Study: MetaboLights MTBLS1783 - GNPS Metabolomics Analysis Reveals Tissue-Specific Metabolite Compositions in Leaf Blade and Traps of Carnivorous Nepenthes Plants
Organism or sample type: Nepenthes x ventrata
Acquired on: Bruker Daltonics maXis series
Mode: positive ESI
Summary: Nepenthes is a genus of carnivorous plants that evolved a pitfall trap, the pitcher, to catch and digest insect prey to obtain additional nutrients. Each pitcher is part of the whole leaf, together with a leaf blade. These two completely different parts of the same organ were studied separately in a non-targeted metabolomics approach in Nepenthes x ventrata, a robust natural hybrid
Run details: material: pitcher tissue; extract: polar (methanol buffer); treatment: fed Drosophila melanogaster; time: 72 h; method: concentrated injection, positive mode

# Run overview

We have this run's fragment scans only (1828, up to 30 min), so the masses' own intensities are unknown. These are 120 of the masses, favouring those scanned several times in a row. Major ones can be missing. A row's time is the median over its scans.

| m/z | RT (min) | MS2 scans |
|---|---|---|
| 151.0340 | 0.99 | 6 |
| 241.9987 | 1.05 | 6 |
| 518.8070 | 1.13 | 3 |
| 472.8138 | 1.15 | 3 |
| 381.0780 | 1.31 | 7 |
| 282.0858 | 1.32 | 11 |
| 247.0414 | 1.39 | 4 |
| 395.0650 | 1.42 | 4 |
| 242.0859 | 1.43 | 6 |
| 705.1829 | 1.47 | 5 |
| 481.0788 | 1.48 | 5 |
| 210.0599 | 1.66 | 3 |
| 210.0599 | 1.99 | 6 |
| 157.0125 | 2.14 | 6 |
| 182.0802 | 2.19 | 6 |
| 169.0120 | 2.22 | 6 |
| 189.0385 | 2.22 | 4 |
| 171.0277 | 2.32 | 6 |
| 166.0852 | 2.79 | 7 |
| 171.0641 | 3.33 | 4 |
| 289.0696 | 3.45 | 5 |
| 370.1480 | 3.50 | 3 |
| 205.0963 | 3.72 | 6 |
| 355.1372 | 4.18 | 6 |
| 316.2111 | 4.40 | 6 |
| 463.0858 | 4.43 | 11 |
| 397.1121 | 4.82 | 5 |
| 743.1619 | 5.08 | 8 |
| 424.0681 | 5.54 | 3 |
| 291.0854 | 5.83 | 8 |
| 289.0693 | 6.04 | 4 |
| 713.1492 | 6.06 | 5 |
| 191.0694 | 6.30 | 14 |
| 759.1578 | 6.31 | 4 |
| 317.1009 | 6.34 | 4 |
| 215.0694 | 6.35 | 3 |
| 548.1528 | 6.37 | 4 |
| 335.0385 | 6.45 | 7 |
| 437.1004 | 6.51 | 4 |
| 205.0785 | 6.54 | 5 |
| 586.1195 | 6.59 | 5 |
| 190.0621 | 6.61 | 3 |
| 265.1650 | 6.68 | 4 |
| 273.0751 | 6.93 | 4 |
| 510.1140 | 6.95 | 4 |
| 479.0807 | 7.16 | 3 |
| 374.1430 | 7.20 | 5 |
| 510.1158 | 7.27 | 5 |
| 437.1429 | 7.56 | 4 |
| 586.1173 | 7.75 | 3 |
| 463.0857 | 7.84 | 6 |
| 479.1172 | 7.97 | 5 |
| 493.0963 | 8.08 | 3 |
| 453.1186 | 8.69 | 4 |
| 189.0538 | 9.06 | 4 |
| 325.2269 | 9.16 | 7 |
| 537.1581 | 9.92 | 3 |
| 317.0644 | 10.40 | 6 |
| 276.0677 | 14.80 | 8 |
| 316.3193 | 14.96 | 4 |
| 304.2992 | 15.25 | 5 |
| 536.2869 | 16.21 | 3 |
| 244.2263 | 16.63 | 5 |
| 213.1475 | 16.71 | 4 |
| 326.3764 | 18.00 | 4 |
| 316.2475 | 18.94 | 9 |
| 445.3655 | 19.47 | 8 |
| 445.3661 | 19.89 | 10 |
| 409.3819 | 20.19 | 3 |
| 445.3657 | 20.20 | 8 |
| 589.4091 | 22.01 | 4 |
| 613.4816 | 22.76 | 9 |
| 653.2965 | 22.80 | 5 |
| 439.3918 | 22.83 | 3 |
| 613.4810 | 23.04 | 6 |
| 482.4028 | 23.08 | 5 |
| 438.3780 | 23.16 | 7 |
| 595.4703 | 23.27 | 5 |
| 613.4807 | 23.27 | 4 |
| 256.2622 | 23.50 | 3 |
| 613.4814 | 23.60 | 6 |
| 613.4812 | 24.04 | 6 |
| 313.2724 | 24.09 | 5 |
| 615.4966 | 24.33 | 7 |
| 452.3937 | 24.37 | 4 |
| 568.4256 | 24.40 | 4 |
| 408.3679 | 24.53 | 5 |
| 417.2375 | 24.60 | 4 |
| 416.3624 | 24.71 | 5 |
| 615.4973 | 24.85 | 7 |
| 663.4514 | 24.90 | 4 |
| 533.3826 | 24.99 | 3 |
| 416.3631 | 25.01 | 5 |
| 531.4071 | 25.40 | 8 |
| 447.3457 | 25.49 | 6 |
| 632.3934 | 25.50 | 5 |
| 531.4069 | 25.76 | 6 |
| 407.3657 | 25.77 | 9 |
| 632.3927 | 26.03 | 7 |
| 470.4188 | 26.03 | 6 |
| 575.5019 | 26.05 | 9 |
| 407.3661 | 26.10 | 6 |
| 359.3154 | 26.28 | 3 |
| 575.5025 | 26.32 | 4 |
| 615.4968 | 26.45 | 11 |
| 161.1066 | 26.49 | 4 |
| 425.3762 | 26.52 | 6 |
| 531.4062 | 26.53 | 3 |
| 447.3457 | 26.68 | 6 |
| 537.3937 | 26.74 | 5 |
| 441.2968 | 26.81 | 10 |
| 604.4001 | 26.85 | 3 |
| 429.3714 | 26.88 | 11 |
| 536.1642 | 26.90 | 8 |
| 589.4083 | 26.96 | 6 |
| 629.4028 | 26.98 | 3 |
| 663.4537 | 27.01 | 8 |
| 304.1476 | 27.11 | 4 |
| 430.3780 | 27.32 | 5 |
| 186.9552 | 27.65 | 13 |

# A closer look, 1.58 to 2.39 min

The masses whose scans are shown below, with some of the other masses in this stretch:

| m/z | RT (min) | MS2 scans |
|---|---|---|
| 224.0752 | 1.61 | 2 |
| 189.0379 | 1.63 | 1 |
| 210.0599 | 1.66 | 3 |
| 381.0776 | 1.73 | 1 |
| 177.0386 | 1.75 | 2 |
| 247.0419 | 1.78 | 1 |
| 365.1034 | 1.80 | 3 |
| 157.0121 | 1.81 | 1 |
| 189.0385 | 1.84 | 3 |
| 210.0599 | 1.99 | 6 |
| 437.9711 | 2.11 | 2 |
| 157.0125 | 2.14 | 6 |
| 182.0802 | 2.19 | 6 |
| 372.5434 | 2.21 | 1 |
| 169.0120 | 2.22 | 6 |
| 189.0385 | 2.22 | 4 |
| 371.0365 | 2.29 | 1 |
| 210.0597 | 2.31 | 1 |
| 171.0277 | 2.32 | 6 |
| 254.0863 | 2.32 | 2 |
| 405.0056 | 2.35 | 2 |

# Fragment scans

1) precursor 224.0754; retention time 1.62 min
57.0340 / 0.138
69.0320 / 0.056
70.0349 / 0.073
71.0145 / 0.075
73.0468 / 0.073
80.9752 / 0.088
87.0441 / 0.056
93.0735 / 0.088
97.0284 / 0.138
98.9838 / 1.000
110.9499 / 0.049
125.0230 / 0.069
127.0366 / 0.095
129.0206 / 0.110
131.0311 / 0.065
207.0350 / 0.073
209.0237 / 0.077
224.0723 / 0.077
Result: The ion is C7H14NO7+. This ion alone may not settle the call. Much of the strong signal is not assigned to this ion.

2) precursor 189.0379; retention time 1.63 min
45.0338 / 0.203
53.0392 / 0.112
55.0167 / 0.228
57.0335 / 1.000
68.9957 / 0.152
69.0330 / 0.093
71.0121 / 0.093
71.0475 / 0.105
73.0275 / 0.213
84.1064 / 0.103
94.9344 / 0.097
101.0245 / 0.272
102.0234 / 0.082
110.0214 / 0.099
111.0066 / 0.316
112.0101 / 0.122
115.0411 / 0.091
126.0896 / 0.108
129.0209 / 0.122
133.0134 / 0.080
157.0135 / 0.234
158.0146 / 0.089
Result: C7H9O6+; most likely C7H8O6 as [M+H]+. No structure assigned.
Assigned peaks:
- 45.0338 C2H5O+
- 53.0392 C4H5+
- 55.0167 C3H3O+
- 57.0335 C3H5O+
- 68.9957 C3HO2+
- 69.0330 C4H5O+
- 71.0121 C3H3O2+
- 73.0275 C3H5O2+
- 111.0066 C5H3O3+ (C2H6O3 lost)
- 133.0134 C4H5O5+ (C3H4O lost)
- 157.0135 C6H5O5+ (CH4O lost)
Candidates for C7H8O6 [M+H]+, with the chance of each:
- 5-(1-hydroxy-2-methoxyethyl)oxolane-2,3,4-trione, COCC(O)C1OC(=O)C(=O)C1=O (0.05)
- COC1=C(O)C(=O)OC1C(=O)CO (in silico) (0.04)
- COC(=O)C1OC(=O)C(O)=C1OC (in silico) (0.04)
- not listed (0.87)

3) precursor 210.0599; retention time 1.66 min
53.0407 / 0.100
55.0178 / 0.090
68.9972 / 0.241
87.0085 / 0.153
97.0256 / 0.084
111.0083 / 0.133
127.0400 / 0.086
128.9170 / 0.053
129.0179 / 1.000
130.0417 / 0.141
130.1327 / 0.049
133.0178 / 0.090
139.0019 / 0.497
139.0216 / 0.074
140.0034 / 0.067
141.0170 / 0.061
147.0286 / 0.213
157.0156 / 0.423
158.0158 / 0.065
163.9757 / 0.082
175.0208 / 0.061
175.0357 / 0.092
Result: [M+NH4]+ of C6H8O7, probably Citric acid, O=C(O)CC(O)(CC(=O)O)C(=O)O. Likely class: Carboxylic acids and derivatives.
Assigned peaks:
- 55.0178 C3H3O+
- 68.9972 C3HO2+
- 87.0085 C3H3O3+
- 111.0083 C5H3O3+
- 129.0179 C5H5O4+
- 147.0286 C5H7O5+ (CH5NO2 lost)
Candidates for C6H8O7 [M+NH4]+, with the chance of each:
- Citric acid, O=C(O)CC(O)(CC(=O)O)C(=O)O (0.80)
- not listed (0.20)

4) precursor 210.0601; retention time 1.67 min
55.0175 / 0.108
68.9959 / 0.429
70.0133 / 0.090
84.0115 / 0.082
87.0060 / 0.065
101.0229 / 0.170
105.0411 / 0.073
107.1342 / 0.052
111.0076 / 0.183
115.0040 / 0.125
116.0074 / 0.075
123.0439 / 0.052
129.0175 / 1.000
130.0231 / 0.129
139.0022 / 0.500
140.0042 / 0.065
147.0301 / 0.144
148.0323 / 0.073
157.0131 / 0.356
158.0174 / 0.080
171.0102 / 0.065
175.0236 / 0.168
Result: [M+NH4]+ of C6H8O7, probably Citric acid, O=C(O)CC(O)(CC(=O)O)C(=O)O. Likely class: Carboxylic acids and derivatives.
Assigned peaks:
- 55.0175 C3H3O+
- 68.9959 C3HO2+
- 101.0229 C4H5O3+
- 111.0076 C5H3O3+
- 129.0175 C5H5O4+
- 157.0131 C6H5O5+ (2 H2O + NH3 lost)
- 175.0236 C6H7O6+ (H2O + NH3 lost)
Candidates for C6H8O7 [M+NH4]+, with the chance of each:
- Citric acid, O=C(O)CC(O)(CC(=O)O)C(=O)O (0.80)
- not listed (0.20)

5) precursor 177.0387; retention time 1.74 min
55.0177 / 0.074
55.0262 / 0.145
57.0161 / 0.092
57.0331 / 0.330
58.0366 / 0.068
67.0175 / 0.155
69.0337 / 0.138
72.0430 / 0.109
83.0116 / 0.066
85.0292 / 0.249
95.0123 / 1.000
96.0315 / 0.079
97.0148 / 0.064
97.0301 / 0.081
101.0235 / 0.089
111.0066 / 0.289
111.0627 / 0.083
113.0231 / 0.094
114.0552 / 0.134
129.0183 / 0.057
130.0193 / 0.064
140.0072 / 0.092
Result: [M+H]+ of C6H8O6; a weak lead is Ascorbic acid, O=C1OC(C(O)CO)C(O)=C1O or something close to it. Likely class: Dihydrofurans.
Assigned peaks:
- 55.0177 C3H3O+
- 57.0331 C3H5O+
- 67.0175 C4H3O+
- 69.0337 C4H5O+
- 83.0116 C4H3O2+ (C2H6O4 lost)
- 85.0292 C4H5O2+ (C2H4O4 lost)
- 95.0123 C5H3O2+
- 101.0235 C4H5O3+ (C2H4O3 lost)
- 111.0066 C5H3O3+
- 113.0231 C5H5O3+ (CH2O2 + H2O lost)
- 129.0183 C5H5O4+ (CH4O2 lost)
Candidates for C6H8O6 [M+H]+, with the chance of each:
- Ascorbic acid, O=C1OC(C(O)CO)C(O)=C1O (0.47)
- 3,4,5-trihydroxy-2-(hydroxymethyl)-2,3-dihydropyran-6-one, O=C1OC(CO)C(O)C(O)=C1O (0.19)
- 2-hydroxy-2,5-bis(hydroxymethyl)oxolane-3,4-dione, O=C1C(=O)C(O)(CO)OC1CO (0.08)
- not listed (0.26)

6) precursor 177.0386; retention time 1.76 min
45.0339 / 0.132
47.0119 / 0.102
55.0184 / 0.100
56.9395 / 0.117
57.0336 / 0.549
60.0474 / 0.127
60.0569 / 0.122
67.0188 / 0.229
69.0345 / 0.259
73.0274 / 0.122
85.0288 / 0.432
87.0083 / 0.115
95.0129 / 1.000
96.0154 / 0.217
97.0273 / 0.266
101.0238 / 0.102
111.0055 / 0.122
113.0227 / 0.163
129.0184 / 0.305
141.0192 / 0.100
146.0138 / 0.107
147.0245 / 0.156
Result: Level 3: C6H8O6 | [M+H]+ | Ascorbic acid or isomer | O=C1OC(C(O)CO)C(O)=C1O Alternative with the same formula: OCC(O)c1oc(O)c(O)c1O. Belongs to Organoheterocyclic compounds > Dihydrofurans.
Assigned peaks:
- 45.0339 C2H5O+
- 55.0184 C3H3O+
- 57.0336 C3H5O+
- 67.0188 C4H3O+
- 69.0345 C4H5O+
- 73.0274 C3H5O2+
- 85.0288 C4H5O2+ (C2H4O4 lost)
- 87.0083 C3H3O3+ (C3H6O3 lost)
- 95.0129 C5H3O2+
- 97.0273 C5H5O2+ (CH4O4 lost)
- 113.0227 C5H5O3+ (CH2O2 + H2O lost)
- 129.0184 C5H5O4+ (CH4O2 lost)
- 141.0192 C6H5O4+ (2 H2O lost)

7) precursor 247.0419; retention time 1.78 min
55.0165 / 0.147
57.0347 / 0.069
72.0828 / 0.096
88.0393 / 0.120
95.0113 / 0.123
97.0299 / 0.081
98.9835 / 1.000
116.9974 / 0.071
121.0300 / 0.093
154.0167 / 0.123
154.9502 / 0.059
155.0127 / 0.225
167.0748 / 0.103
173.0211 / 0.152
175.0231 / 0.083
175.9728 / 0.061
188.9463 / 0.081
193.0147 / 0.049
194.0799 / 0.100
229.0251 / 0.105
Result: C7H12NaO8+; most likely C7H12O8 as [M+Na]+. No structure assigned. This ion alone may not settle the call.
Assigned peaks:
- 175.0231 C6H7O6+

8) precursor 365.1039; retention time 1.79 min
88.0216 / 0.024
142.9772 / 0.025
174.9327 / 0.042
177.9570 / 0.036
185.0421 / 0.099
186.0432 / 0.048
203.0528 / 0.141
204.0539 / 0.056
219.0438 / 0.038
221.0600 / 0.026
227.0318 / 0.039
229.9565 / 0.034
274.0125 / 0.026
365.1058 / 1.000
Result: C12H22NaO11+; most likely C12H22O11 as [M+Na]+. No structure assigned.

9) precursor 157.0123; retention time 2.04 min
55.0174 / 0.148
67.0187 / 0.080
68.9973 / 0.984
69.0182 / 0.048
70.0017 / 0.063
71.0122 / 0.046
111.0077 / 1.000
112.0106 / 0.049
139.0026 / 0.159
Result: The ion is C6H5O5+.
Assigned peaks:
- 55.0174 C3H3O+
- 67.0187 C4H3O+ (C2H2O4 lost)
- 68.9973 C3HO2+ (C3H4O3 lost)
- 71.0122 C3H3O2+ (C3H2O3 lost)
- 111.0077 C5H3O3+ (CH2O2 lost)

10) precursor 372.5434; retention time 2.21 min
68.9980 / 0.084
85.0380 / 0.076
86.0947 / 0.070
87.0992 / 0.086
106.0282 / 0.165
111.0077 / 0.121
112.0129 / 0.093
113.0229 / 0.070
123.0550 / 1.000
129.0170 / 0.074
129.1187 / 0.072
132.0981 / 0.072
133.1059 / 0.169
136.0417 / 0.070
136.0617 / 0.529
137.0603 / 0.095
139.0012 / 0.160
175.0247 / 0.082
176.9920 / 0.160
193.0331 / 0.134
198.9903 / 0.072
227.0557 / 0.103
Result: Low-mass fragments fit 113.0229 C5H5O3+, 111.0077 C5H3O3+.

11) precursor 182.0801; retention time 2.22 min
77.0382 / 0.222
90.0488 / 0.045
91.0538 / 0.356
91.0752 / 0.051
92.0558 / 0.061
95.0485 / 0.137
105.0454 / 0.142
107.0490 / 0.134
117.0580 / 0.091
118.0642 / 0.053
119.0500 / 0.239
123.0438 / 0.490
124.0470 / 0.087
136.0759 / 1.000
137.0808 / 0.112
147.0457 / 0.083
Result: Level 3: C9H11NO3 | [M+H]+ | Tyrosine or isomer | NC(Cc1ccc(O)cc1)C(=O)O. Class: Carboxylic acids and derivatives.
Assigned peaks:
- 77.0382 C6H5+
- 91.0538 C7H7+ (C2H5NO3 lost)
- 95.0485 C6H7O+ (C3H5NO2 lost)
- 107.0490 C7H7O+ (C2H5NO2 lost)
- 118.0642 C8H8N+ (CH2O2 + H2O lost)
- 119.0500 C8H7O+ (CH5NO2 lost)
- 123.0438 C7H7O2+ (C2H5NO lost)
- 136.0759 C8H10NO+ (CH2O2 lost)

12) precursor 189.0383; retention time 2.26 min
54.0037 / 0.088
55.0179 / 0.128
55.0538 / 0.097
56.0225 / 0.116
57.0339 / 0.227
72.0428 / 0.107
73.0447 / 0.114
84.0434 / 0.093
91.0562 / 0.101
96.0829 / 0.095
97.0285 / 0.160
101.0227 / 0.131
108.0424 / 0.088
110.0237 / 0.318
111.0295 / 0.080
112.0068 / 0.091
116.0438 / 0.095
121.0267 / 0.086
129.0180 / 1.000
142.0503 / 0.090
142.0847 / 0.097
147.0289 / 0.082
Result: Tentative composition C7H9O6+.
Assigned peaks:
- 55.0179 C3H3O+
- 55.0538 C4H7+
- 57.0339 C3H5O+
- 97.0285 C5H5O2+ (C2H4O4 lost)
- 101.0227 C4H5O3+ (C3H4O3 lost)
- 129.0180 C5H5O4+ (C2H4O2 lost)
- 147.0289 C5H7O5+ (C2H2O lost)

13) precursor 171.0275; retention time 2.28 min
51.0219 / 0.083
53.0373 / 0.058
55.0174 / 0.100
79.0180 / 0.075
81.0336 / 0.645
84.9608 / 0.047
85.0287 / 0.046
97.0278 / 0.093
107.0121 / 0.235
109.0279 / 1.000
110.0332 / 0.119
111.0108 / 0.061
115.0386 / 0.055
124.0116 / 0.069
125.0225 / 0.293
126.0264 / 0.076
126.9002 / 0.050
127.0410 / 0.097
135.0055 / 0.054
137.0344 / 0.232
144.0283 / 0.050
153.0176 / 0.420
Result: Tentative: Gallic acid (C7H6O5, [M+H]+), O=C(O)c1cc(O)c(O)c(O)c1, or a close isomer.
Assigned peaks:
- 53.0373 C4H5+
- 55.0174 C3H3O+
- 81.0336 C5H5O+ (C2H2O4 lost)
- 97.0278 C5H5O2+ (C2H2O3 lost)
- 109.0279 C6H5O2+ (CH2O3 lost)
- 125.0225 C6H5O3+ (CH2O2 lost)
- 153.0176 C7H5O4+ (H2O lost)

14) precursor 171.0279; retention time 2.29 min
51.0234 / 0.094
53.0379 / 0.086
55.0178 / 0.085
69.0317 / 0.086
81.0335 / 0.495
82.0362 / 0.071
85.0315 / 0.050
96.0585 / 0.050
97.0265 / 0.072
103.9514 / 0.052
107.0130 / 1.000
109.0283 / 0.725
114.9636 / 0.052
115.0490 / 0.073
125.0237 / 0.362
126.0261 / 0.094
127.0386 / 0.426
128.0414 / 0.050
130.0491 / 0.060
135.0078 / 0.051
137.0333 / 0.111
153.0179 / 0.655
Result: Level 3: C7H6O5 | [M+H]+ | Gallic acid or isomer | O=C(O)c1cc(O)c(O)c(O)c1.
Assigned peaks:
- 53.0379 C4H5+
- 55.0178 C3H3O+
- 81.0335 C5H5O+ (C2H2O4 lost)
- 109.0283 C6H5O2+ (CH2O3 lost)
- 125.0237 C6H5O3+ (CH2O2 lost)
- 127.0386 C6H7O3+ (CO2 lost)
- 153.0179 C7H5O4+ (H2O lost)

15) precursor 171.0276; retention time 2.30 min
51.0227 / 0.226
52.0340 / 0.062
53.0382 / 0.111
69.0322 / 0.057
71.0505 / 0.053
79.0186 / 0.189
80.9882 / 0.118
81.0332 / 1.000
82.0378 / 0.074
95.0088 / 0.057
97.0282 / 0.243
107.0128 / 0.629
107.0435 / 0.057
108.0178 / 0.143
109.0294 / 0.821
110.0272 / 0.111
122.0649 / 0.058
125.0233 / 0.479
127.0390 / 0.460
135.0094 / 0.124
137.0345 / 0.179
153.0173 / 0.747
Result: Level 3: C7H6O5 | [M+H]+ | Gallic acid or isomer | O=C(O)c1cc(O)c(O)c(O)c1. Belongs to Benzenoids > Benzene and substituted derivatives.
Assigned peaks:
- 53.0382 C4H5+
- 69.0322 C4H5O+
- 81.0332 C5H5O+ (C2H2O4 lost)
- 97.0282 C5H5O2+ (C2H2O3 lost)
- 109.0294 C6H5O2+ (CH2O3 lost)
- 125.0233 C6H5O3+ (CH2O2 lost)
- 127.0390 C6H7O3+ (CO2 lost)
- 153.0173 C7H5O4+ (H2O lost)

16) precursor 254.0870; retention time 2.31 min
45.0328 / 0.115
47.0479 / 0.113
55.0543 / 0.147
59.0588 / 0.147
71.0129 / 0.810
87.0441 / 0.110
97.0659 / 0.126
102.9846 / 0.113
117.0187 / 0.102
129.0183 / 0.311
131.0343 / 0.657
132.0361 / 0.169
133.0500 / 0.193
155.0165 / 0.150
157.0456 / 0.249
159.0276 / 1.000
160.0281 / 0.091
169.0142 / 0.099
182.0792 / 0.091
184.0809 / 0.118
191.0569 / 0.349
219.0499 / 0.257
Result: C8H16NO8+; most likely C8H12O8 as [M+NH4]+. No structure assigned.
Assigned peaks:
- 45.0328 C2H5O+
- 47.0479 C2H7O+
- 55.0543 C4H7+
- 71.0129 C3H3O2+
- 87.0441 C4H7O2+
- 117.0187 C4H5O4+
- 129.0183 C5H5O4+
- 131.0343 C5H7O4+
- 133.0500 C5H9O4+
- 159.0276 C6H7O5+
- 169.0142 C7H5O5+
- 184.0809 C5H14NO6+ (C3H2O2 lost)
- 219.0499 C8H11O7+ (H2O + NH3 lost)
Candidates for C8H12O8 [M+NH4]+, with the chance of each:
- COC(=O)C(O)C(O)(CC(=O)O)C(=O)OC (0.11)
- COC(=O)C1OC(O)C(O)OC1C(=O)OC (in silico) (0.04)
- not listed (0.85)

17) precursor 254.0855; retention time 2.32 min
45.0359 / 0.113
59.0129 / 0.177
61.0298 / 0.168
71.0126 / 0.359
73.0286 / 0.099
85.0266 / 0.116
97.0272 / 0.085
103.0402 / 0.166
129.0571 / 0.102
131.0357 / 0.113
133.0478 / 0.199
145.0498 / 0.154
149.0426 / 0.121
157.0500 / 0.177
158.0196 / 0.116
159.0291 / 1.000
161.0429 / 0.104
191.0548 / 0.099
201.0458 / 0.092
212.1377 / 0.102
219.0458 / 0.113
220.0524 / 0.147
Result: C8H16NO8+; most likely C8H12O8 as [M+NH4]+. No structure assigned.
Assigned peaks:
- 59.0129 C2H3O2+
- 71.0126 C3H3O2+
- 73.0286 C3H5O2+
- 97.0272 C5H5O2+
- 145.0498 C6H9O4+
- 157.0500 C7H9O4+
- 159.0291 C6H7O5+
- 161.0429 C6H9O5+ (C2H7NO3 lost)
- 191.0548 C7H11O6+ (CH5NO2 lost)
Candidates for C8H12O8 [M+NH4]+, with the chance of each:
- COC(=O)C(O)C(O)(CC(=O)O)C(=O)OC (0.11)
- COC(=O)C1OC(O)C(O)OC1C(=O)OC (in silico) (0.04)
- not listed (0.85)

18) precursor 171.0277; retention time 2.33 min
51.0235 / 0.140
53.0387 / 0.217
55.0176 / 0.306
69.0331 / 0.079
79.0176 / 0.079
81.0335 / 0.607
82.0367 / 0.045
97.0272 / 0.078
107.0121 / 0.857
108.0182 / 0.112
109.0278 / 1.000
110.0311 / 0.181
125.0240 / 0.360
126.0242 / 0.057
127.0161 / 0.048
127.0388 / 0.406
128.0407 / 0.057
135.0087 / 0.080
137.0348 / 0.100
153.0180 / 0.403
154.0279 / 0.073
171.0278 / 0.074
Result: Tentative: Gallic acid (C7H6O5, [M+H]+), O=C(O)c1cc(O)c(O)c(O)c1, or a close isomer. Compound class: Benzenoids / Benzene and substituted derivatives.
Assigned peaks:
- 53.0387 C4H5+
- 55.0176 C3H3O+
- 69.0331 C4H5O+
- 81.0335 C5H5O+ (C2H2O4 lost)
- 97.0272 C5H5O2+ (C2H2O3 lost)
- 109.0278 C6H5O2+ (CH2O3 lost)
- 125.0240 C6H5O3+ (CH2O2 lost)
- 127.0388 C6H7O3+ (CO2 lost)
- 153.0180 C7H5O4+ (H2O lost)
- 171.0278 C7H7O5+ (precursor)

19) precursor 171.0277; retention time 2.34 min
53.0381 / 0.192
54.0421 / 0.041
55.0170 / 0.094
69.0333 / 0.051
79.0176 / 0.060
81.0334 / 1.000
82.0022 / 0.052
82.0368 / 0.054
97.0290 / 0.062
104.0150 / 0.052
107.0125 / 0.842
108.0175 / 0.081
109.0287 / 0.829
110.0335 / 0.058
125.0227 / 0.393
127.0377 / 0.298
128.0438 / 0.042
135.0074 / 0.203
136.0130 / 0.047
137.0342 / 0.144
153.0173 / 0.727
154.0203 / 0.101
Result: Level 3: C7H6O5 | [M+H]+ | Gallic acid or isomer | O=C(O)c1cc(O)c(O)c(O)c1.
Assigned peaks:
- 53.0381 C4H5+
- 55.0170 C3H3O+
- 69.0333 C4H5O+
- 81.0334 C5H5O+ (C2H2O4 lost)
- 97.0290 C5H5O2+ (C2H2O3 lost)
- 109.0287 C6H5O2+ (CH2O3 lost)
- 125.0227 C6H5O3+ (CH2O2 lost)
- 127.0377 C6H7O3+ (CO2 lost)
- 153.0173 C7H5O4+ (H2O lost)

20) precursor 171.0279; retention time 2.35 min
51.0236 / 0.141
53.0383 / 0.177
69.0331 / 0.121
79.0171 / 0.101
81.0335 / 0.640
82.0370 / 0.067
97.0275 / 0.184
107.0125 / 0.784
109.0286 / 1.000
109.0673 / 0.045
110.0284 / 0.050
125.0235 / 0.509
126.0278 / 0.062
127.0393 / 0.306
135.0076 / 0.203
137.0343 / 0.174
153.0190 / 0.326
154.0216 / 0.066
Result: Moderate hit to Gallic acid, OC(=O)c1cc(O)c(O)c(O)c1; C7H6O5 as [M+H]+. The formula is firmer than the structure.
Assigned peaks:
- 53.0383 C4H5+
- 69.0331 C4H5O+
- 81.0335 C5H5O+ (C2H2O4 lost)
- 97.0275 C5H5O2+ (C2H2O3 lost)
- 109.0286 C6H5O2+ (CH2O3 lost)
- 125.0235 C6H5O3+ (CH2O2 lost)
- 127.0393 C6H7O3+ (CO2 lost)
- 153.0190 C7H5O4+ (H2O lost)

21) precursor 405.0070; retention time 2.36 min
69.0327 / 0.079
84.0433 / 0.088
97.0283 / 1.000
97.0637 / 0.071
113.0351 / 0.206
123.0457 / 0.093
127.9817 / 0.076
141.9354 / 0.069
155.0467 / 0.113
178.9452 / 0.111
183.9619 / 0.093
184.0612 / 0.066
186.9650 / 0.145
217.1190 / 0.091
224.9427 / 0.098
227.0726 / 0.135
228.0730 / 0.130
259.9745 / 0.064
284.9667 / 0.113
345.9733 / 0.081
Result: Best structure, with high confidence: Uridine 5'-diphosphate, O=c1ccn(C2OC(COP(=O)(O)OP(=O)(O)O)C(O)C2O)c(=O)[nH]1 (C9H14N2O12P2, [M+H]+). Likely class: Pyrimidine nucleotides.
Assigned peaks:
- 69.0327 C4H5O+
- 84.0433 C4H6NO+
- 97.0283 C5H5O2+
- 97.0637 C6H9O+
- 155.0467 C4H12O4P+
- 184.0612 C8H10NO4+
- 224.9427 C4H2O9P+
- 284.9667 C5H7N2O8P2+
- 345.9733 C7H10NO11P2+ (C2H5NO lost)
Candidates for C9H14N2O12P2 [M+H]+, with the chance of each:
- Uridine 5'-diphosphate, O=c1ccn(C2OC(COP(=O)(O)OP(=O)(O)O)C(O)C2O)c(=O)[nH]1 (0.91)
- not listed (0.09)

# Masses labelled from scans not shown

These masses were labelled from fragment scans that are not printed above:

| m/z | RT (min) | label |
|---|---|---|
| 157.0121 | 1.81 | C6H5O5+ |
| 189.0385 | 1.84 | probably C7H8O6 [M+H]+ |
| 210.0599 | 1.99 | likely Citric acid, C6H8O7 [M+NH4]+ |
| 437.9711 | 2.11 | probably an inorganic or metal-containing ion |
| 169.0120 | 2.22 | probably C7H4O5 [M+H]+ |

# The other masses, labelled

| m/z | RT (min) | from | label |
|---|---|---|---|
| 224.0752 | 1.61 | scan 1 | probably C7H14NO7+ (the spectrum may be mixed) |
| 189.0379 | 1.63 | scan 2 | probably C7H8O6 [M+H]+ |
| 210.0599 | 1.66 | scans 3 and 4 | likely Citric acid, C6H8O7 [M+NH4]+ |
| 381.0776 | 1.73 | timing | probably [M+K]+ of the molecule that gives 365.1034 (C12H22O11) |
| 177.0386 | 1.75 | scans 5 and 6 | tentatively Ascorbic acid or an isomer, C6H8O6 [M+H]+ |
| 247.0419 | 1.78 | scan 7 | probably C7H12O8 [M+Na]+ |
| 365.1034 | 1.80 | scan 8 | probably C12H22O11 [M+Na]+ |
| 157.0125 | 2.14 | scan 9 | C6H5O5+ |
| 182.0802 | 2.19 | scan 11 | tentatively Tyrosine or an isomer, C9H11NO3 [M+H]+ |
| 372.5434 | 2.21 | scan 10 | unknown |
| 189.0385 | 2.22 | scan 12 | tentatively C7H9O6+ |
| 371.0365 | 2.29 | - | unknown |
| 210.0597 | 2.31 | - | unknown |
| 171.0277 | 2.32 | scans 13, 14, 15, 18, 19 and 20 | tentatively Gallic acid or an isomer, C7H6O5 [M+H]+ |
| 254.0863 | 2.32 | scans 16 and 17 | probably C8H12O8 [M+NH4]+ |
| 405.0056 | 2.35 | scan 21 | Uridine 5'-diphosphate, C9H14N2O12P2 [M+H]+ |

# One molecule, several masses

- At 1.80 min, 2 masses probably come from one molecule, C12H22O11: 365.1034 [M+Na]+ and 381.0776 [M+K]+.